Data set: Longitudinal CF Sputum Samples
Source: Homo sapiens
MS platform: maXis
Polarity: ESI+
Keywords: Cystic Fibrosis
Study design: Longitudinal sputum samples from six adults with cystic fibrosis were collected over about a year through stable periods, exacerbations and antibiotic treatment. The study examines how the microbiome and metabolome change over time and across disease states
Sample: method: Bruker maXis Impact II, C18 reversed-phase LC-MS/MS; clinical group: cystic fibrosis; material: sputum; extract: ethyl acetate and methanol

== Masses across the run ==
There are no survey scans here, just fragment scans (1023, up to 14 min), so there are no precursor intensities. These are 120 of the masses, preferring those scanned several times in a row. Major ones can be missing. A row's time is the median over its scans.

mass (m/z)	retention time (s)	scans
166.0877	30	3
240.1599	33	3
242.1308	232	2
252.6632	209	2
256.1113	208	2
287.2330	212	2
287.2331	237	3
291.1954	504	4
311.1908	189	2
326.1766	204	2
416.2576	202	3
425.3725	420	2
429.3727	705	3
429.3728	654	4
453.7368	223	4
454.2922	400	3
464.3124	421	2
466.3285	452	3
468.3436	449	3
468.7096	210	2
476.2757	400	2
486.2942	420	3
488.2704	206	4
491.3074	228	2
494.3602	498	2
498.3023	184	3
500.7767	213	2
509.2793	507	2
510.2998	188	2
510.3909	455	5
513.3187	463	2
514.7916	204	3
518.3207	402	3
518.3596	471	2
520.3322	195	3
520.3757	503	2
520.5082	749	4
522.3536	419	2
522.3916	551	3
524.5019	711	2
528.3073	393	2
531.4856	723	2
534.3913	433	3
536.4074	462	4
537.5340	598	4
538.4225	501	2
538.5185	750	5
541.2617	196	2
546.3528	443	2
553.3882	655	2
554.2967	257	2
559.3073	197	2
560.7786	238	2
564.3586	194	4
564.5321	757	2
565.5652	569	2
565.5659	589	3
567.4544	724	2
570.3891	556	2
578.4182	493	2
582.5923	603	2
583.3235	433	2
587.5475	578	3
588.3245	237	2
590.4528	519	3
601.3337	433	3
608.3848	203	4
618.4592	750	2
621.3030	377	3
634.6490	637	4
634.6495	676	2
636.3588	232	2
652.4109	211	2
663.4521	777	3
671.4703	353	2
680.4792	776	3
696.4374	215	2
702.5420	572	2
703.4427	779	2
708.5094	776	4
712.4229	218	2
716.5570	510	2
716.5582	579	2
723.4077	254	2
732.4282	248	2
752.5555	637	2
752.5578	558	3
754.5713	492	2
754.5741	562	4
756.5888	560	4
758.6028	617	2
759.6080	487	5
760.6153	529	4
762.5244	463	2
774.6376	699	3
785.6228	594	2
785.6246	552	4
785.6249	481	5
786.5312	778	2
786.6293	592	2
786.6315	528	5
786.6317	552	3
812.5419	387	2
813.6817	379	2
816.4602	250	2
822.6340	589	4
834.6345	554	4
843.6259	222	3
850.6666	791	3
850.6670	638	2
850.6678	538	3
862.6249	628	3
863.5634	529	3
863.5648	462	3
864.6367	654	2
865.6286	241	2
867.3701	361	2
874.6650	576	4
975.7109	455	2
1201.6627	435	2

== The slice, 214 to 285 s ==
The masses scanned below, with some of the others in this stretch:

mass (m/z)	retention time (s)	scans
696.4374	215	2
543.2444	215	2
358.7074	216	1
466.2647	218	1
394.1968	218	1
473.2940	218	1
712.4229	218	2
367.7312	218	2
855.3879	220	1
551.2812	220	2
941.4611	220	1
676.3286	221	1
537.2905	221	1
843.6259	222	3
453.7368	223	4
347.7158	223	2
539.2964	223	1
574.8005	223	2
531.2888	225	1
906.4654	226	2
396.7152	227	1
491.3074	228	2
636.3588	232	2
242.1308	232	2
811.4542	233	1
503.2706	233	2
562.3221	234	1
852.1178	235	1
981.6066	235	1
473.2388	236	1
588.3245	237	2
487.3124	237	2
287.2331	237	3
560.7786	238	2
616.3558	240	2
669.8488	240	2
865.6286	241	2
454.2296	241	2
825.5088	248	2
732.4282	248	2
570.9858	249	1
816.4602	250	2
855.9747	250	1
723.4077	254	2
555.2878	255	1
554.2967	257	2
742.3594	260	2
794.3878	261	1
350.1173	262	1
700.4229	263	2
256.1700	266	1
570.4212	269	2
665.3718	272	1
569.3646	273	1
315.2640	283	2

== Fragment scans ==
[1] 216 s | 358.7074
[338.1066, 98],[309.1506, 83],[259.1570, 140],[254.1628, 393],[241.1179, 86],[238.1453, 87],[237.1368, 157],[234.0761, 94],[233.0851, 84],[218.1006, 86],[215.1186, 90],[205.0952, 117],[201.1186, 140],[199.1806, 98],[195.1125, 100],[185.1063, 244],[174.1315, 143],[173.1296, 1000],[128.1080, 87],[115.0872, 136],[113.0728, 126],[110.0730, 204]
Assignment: Low-mass fragments fit 128.1080 C7H14NO+, 115.0872 C5H11N2O+. No confident formula. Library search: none.

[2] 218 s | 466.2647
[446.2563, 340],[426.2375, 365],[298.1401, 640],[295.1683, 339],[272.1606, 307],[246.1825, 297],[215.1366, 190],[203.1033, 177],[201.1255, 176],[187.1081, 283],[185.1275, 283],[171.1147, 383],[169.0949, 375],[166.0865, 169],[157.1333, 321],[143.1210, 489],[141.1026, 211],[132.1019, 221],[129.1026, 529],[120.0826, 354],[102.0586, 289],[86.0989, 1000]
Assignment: Ion formula probably C22H36N5O6+. This scan alone may not settle the call. (p = 0.62).
Peak assignments: 129.1026 C6H13N2O+ | 132.1019 C6H14NO2+ | 141.1026 C7H13N2O+ | 166.0865 C9H12NO2+ | 171.1147 C8H15N2O2+ | 187.1081 C8H15N2O3+ | 201.1255 C9H17N2O3+ | 203.1033 C8H15N2O4+ | 246.1825 C11H24N3O3+ | 272.1606 C12H22N3O4+ | 295.1683 C15H23N2O4+ | 298.1401 C13H20N3O5+ | 426.2375 C19H32N5O6+ (C3H4 lost)

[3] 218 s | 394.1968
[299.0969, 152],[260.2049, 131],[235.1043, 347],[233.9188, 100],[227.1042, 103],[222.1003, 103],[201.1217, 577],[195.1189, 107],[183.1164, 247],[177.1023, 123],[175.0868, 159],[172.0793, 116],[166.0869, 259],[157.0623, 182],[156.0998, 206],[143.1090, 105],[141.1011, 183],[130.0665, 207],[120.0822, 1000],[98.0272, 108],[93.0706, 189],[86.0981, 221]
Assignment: C19H28N3O6+; most likely C19H27N3O6 as [M+H]+. No structure assigned.

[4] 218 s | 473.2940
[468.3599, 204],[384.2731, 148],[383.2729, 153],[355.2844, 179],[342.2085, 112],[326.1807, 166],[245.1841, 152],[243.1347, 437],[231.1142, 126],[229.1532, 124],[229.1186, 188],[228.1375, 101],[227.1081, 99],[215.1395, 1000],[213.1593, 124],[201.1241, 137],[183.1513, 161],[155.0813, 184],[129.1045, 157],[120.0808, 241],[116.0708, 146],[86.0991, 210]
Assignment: Ion formula probably C22H41N4O7+. This scan alone may not settle the call. (p = 0.67).
Peak assignments: 116.0708 C5H10NO2+ | 120.0808 C8H10N+ | 201.1241 C9H17N2O3+ | 215.1395 C10H19N2O3+ | 227.1081 C15H15O2+ | 229.1186 C10H17N2O4+ | 231.1142 C13H15N2O2+ | 243.1347 C11H19N2O4+ | 342.2085 C21H28NO3+ | 384.2731 C16H38N3O7+ (C6H3N lost)

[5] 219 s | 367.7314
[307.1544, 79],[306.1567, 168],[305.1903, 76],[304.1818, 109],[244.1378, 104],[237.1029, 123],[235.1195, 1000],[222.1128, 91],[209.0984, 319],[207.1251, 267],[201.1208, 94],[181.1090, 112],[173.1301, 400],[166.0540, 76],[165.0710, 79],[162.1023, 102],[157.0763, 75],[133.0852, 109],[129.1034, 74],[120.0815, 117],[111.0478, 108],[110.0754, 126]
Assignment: Low-mass fragments fit 157.0763 C10H9N2+, 129.1034 C6H13N2O+, 120.0815 C8H10N+. No confident formula. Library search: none.

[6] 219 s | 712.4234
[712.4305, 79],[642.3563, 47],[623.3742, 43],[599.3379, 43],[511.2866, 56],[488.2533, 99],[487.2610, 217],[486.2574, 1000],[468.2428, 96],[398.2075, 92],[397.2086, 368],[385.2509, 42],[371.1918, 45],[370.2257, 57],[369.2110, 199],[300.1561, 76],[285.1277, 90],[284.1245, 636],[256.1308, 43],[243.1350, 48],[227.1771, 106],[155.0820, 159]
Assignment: C33H58N7O10+; most likely C33H57N7O10 as [M+H]+. No structure assigned. (p = 0.89).
Peak assignments: 155.0820 C7H11N2O2+ | 227.1771 C12H23N2O2+ | 243.1350 C11H19N2O4+ | 284.1245 C12H18N3O5+ | 300.1561 C13H22N3O5+ | 385.2509 C23H33N2O3+ | 468.2428 C16H34N7O9+ | 486.2574 C21H36N5O8+ | 488.2533 C23H38NO10+ | 712.4305 C33H58N7O10+ (precursor)

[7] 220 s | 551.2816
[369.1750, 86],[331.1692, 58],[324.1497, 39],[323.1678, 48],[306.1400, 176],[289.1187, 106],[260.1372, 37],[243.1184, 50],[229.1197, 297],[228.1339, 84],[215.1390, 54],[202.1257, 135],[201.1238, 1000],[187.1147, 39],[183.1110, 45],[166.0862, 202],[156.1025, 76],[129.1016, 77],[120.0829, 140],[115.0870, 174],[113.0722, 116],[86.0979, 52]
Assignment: C25H39N6O8+; most likely C25H38N6O8 as [M+H]+. No structure assigned. (p = 0.80).
Peak assignments: 113.0722 C5H9N2O+ | 115.0870 C5H11N2O+ | 156.1025 C8H14NO2+ | 166.0862 C9H12NO2+ | 201.1238 C9H17N2O3+ | 243.1184 C19H15+ | 289.1187 C15H17N2O4+ | 323.1678 C10H23N6O6+ | 369.1750 C11H25N6O8+

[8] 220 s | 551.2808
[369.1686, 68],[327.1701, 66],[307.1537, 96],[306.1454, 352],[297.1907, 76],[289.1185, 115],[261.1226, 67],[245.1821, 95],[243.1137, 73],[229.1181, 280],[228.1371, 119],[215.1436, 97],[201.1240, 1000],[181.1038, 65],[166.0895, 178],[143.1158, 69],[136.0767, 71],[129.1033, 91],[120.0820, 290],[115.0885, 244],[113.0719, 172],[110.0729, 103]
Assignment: C25H39N6O8+; most likely C25H38N6O8 as [M+H]+. No structure assigned. (p = 0.79).
Peak assignments: 113.0719 C5H9N2O+ | 120.0820 C8H10N+ | 129.1033 C6H13N2O+ | 136.0767 C8H10NO+ | 201.1240 C9H17N2O3+ | 215.1436 C15H19O+ | 243.1137 C14H15N2O2+ | 306.1454 C15H20N3O4+ | 307.1537 C13H19N6O3+ | 369.1686 C17H25N2O7+

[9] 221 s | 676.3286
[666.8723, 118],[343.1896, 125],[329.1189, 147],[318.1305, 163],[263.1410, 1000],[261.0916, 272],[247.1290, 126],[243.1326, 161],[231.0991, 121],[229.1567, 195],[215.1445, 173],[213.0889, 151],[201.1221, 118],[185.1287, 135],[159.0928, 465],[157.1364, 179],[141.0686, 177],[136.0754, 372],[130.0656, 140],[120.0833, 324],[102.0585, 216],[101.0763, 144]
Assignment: C31H46N7O10+; most likely C31H45N7O10 as [M+H]+. No structure assigned. (p = 0.89). Likely class: Peptidomimetics. This scan alone may not settle the call.
Peak assignments: 130.0656 C9H8N+ | 159.0928 C10H11N2+ | 185.1287 C9H17N2O2+ | 215.1445 C15H19O+ | 229.1567 C11H21N2O3+ | 243.1326 C6H19N4O6+ | 261.0916 C18H13O2+ | 263.1410 C14H19N2O3+

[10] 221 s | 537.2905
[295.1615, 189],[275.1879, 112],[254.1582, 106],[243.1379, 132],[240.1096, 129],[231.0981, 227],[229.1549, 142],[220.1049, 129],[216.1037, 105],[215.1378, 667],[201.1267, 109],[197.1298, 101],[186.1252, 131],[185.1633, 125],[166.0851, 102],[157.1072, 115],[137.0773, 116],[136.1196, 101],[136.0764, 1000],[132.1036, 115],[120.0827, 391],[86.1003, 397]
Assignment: Ion formula probably C26H41N4O8+. (p = 0.55).
Peak assignments: 136.0764 C8H10NO+ | 186.1252 C8H16N3O2+ | 197.1298 C10H17N2O2+ | 201.1267 C12H15N3+• | 216.1037 C13H14NO2+ | 229.1549 C11H21N2O3+ | 231.0981 C9H15N2O5+ | 240.1096 C8H18NO7+ | 295.1615 C10H23N4O6+

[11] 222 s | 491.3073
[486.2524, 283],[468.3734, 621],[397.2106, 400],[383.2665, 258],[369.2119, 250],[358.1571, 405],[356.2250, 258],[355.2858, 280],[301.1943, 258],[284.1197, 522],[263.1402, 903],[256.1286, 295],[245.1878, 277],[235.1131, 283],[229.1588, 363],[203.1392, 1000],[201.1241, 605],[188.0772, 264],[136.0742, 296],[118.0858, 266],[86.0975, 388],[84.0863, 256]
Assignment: Low-mass fragments fit 86.0975 C5H12N+. No confident formula. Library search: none.

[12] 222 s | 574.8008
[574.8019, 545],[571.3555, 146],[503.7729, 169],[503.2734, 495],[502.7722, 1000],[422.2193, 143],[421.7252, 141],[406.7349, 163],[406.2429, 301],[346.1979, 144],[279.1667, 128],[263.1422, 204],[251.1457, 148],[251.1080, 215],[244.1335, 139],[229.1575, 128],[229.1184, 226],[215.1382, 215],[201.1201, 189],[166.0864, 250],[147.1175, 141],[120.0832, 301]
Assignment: Low-mass fragments fit 147.1175 C11H15+. No confident formula. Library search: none.

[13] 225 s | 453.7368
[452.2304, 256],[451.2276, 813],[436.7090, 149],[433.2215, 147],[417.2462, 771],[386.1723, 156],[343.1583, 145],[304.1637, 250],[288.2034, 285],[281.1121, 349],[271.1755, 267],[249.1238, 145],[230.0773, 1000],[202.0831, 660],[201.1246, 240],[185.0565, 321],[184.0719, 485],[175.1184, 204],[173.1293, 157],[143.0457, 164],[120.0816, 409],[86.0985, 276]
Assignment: Low-mass fragments fit 143.0457 C5H7N2O3+, 120.0816 C8H10N+. No confident formula. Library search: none.

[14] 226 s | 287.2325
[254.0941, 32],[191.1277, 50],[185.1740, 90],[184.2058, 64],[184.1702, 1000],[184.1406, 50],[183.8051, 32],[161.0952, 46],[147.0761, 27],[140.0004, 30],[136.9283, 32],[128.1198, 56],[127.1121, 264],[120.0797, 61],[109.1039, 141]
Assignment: Candidate ion formulas, none certain: C15H31N2O3+ 0.34. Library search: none.

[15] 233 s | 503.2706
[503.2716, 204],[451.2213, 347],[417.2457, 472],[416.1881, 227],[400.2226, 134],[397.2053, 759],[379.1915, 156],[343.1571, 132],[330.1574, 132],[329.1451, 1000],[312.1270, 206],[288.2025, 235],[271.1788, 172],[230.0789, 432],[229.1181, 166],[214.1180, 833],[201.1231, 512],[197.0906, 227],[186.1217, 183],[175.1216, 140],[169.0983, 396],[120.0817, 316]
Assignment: Low-mass fragments fit 120.0817 C8H10N+. No confident formula. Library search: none.

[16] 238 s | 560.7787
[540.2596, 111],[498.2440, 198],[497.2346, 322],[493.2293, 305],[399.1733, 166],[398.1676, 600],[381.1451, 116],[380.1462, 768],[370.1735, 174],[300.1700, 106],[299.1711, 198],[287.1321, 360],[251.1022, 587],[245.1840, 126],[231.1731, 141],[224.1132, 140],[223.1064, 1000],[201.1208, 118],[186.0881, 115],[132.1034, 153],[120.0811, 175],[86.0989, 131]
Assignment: Low-mass fragments fit 132.1034 C6H14NO2+, 120.0811 C8H10N+. No confident formula. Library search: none.

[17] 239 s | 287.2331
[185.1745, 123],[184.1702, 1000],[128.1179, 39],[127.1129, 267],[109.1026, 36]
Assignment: Likely carboxymethyl-dimethyl-[3-(octanoylamino)propyl]azanium, CCCCCCCC(=O)NCCC[N+](C)(C)CC(=O)[O-] (C15H30N2O3, [M+H]+). (p = 0.82).
Peak assignments: 127.1129 C8H15O+ (*C(=O)CCCCCCC) | 184.1702 C11H22NO+ (*CCCNC(=O)CCCCCCC)
Structure candidates for C15H30N2O3 [M+H]+, most likely first: carboxymethyl-dimethyl-[3-(octanoylamino)propyl]azanium, CCCCCCCC(=O)NCCC[N+](C)(C)CC(=O)[O-]: 0.82 | none of these: 0.18

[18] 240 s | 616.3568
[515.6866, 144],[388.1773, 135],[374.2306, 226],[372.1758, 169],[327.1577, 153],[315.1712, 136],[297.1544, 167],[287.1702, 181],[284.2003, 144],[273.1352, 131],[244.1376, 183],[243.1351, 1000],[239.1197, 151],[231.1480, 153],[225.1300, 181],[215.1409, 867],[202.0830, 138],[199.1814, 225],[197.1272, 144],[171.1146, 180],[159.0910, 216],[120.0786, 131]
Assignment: C28H50N5O10+; most likely C28H49N5O10 as [M+H]+. No structure assigned. This scan alone may not settle the call. (p = 0.91).
Peak assignments: 171.1146 C8H15N2O2+ | 197.1272 C8H15N5O+• | 199.1814 C11H23N2O+ | 202.0830 C7H12N3O4+ | 215.1409 C10H19N2O3+ | 239.1197 C15H15N2O+ | 243.1351 C11H19N2O4+ | 315.1712 C18H23N2O3+ | 327.1577 C15H23N2O6+ | 374.2306 C17H32N3O6+

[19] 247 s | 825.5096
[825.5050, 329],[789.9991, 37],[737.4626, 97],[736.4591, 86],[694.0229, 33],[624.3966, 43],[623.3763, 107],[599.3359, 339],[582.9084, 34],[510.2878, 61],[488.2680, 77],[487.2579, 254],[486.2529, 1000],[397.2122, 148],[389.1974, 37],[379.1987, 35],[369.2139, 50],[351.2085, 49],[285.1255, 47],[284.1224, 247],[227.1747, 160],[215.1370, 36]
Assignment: Ion formula probably C39H69N8O11+. (p = 0.76).
Peak assignments: 227.1747 C8H19N8+ | 284.1224 C7H18N5O7+ | 351.2085 C22H27N2O2+ | 510.2878 C19H40N7O9+ | 599.3359 C22H47N8O11+ | 737.4626 C35H61N8O9+ (C4H8O2 lost) | 825.5050 C39H69N8O11+ (precursor)

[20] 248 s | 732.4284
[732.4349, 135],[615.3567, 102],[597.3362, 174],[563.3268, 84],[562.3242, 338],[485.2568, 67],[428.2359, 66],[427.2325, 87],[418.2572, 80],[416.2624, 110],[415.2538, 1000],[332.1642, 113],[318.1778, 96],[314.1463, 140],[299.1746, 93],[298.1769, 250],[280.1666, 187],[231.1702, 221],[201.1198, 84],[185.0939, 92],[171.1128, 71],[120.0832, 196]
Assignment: C36H58N7O9+; most likely C36H57N7O9 as [M+H]+. No structure assigned. (p = 0.89).
Peak assignments: 171.1128 C8H15N2O2+ | 185.0939 C8H13N2O3+ | 280.1666 C14H22N3O3+ | 298.1769 C14H24N3O4+ | 318.1778 C12H24N5O5+ | 415.2538 C14H35N6O8+ | 428.2359 C15H34N5O9+ | 485.2568 C28H37O7+ | 732.4349 C36H58N7O9+ (precursor)

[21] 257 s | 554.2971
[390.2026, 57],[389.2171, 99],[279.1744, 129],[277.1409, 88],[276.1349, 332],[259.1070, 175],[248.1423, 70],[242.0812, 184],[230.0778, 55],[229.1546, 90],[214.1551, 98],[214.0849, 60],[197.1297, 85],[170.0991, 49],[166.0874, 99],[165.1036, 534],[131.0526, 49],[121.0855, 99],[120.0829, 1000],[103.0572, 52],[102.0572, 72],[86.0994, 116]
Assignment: C29H40N5O6+; most likely C29H39N5O6 as [M+H]+. No structure assigned. (p = 0.96). Likely class: Polypeptides.
Peak assignments: 165.1036 C9H13N2O+ | 166.0874 C9H12NO2+ | 197.1297 C10H17N2O2+ | 214.1551 C10H20N3O2+ | 230.0778 C8H12N3O5+ | 276.1349 C14H18N3O3+ | 390.2026 C20H28N3O5+
Structure candidates for C29H39N5O6 [M+H]+, most likely first: CC(C)CC(NC(=O)C(CCC(N)=O)NC(=O)C(N)Cc1ccccc1)C(=O)NC(Cc1ccccc1)C(=O)O (in silico): 0.11 | CCC(C)C(NC(=O)C(CCC(N)=O)NC(=O)C(N)Cc1ccccc1)C(=O)NC(Cc1ccccc1)C(=O)O (in silico): 0.06 | none of these: 0.83

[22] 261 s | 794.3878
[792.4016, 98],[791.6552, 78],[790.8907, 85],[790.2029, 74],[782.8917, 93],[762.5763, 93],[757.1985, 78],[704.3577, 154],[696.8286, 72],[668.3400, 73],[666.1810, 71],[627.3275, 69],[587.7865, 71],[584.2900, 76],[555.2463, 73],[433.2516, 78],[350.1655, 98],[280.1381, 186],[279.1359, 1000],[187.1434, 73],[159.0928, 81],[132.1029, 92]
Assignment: Low-mass fragments fit 159.0928 C10H11N2+, 132.1029 C6H14NO2+. No confident formula. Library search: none.

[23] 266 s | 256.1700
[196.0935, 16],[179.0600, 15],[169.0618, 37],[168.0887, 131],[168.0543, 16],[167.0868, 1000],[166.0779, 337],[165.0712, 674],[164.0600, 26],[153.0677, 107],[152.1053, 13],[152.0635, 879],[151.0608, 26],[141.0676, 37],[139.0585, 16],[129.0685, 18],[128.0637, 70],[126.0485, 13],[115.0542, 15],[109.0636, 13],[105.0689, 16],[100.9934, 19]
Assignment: Ion formula C17H22NO+; adduct and structure open. (p = 1.00). Likely class: Benzene and substituted derivatives.
Peak assignments: 152.0635 C12H8+• | 166.0779 C13H10+• | 167.0868 C13H11+ (C4H11NO lost)

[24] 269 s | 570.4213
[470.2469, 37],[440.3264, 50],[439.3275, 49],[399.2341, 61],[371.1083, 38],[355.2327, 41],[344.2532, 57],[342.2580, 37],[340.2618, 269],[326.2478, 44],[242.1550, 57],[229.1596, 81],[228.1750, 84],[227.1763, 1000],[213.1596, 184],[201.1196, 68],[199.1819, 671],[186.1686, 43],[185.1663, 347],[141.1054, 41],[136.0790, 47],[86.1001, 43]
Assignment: Ion formula probably C29H56N5O6+. (p = 0.77).
Peak assignments: 185.1663 C10H21N2O+ | 199.1819 C11H23N2O+ | 227.1763 C12H23N2O2+ | 228.1750 C16H22N+ | 229.1596 C16H21O+ | 242.1550 C16H20NO+ | 340.2618 C18H34N3O3+ | 440.3264 C22H42N5O4+
Structure candidates for C29H55N5O6 [M+H]+, most likely first: CC(C)CC(N)C(=O)NC(C(=O)NC(CC(C)C)C(=O)NC(CC(C)C)C(=O)NC(CC(C)C)C(=O)O)C(C)C: 0.06 | CCC(C)C(NC(=O)C(N)CC(C)C)C(=O)NC(C(=O)NC(C(=O)NC(C(=O)O)C(C)C)C(C)CC)C(C)CC (in silico): 0.05 | CCC(C)C(NC(=O)C(N)CC(C)C)C(=O)NC(CC(C)C)C(=O)NC(CC(C)C)C(=O)NC(C(=O)O)C(C)C (in silico): 0.03 | CCC(C)C(N)C(=O)NC(C(=O)NC(CC(C)C)C(=O)NC(CC(C)C)C(=O)NC(C(=O)O)C(C)CC)C(C)C (in silico): 0.03 | none of these: 0.83

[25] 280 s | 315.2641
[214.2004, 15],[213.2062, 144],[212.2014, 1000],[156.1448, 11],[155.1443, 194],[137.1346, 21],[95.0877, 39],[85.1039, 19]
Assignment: Tentatively 2-[3-(decanoylamino)propyl-dimethylazaniumyl]acetate, CCCCCCCCCC(=O)NCCC[N+](C)(C)CC(=O)[O-] (C17H34N2O3, [M+H]+). (p = 0.53).
Peak assignments: 155.1443 C10H19O+ | 212.2014 C13H26NO+
Structure candidates for C17H34N2O3 [M+H]+, most likely first: 2-[3-(decanoylamino)propyl-dimethylazaniumyl]acetate, CCCCCCCCCC(=O)NCCC[N+](C)(C)CC(=O)[O-]: 0.53 | none of these: 0.47

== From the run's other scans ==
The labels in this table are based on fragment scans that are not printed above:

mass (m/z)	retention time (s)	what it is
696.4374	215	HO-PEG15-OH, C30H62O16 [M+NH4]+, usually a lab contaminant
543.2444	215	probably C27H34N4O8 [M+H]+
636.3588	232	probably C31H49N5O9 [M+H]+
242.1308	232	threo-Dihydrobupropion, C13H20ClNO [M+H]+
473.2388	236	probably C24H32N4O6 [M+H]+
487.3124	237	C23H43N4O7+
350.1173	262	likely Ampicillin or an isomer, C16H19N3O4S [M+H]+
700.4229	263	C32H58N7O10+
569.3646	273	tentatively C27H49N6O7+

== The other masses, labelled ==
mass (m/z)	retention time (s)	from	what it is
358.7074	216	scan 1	unknown
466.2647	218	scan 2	tentatively C22H36N5O6+
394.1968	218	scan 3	probably C19H27N3O6 [M+H]+
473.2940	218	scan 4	tentatively C22H41N4O7+
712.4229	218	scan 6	probably C33H57N7O10 [M+H]+
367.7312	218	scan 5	unknown
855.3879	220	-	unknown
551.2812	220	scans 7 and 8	probably C25H38N6O8 [M+H]+
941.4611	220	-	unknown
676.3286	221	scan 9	probably C31H45N7O10 [M+H]+
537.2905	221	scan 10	tentatively C26H41N4O8+
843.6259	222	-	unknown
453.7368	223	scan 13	unknown
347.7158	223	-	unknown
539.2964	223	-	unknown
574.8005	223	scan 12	unknown
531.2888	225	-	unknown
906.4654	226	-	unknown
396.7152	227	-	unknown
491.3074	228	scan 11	unknown
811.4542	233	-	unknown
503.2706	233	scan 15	unknown
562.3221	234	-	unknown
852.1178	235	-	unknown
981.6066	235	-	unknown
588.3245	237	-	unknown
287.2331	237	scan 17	likely carboxymethyl-dimethyl-[3-(octanoylamino)propyl]azanium, C15H30N2O3 [M+H]+, usually a lab contaminant
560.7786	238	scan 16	unknown
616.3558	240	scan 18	probably C28H49N5O10 [M+H]+
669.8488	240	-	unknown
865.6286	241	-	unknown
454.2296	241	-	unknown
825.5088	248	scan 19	tentatively C39H69N8O11+
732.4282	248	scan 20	probably C36H57N7O9 [M+H]+
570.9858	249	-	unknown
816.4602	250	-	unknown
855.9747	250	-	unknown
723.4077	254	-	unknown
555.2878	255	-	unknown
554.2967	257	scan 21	probably C29H39N5O6 [M+H]+
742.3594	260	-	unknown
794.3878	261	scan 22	unknown
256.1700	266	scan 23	C17H22NO+
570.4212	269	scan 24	tentatively C29H56N5O6+
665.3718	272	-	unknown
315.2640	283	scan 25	tentatively 2-[3-(decanoylamino)propyl-dimethylazaniumyl]acetate, C17H34N2O3 [M+H]+, usually a lab contaminant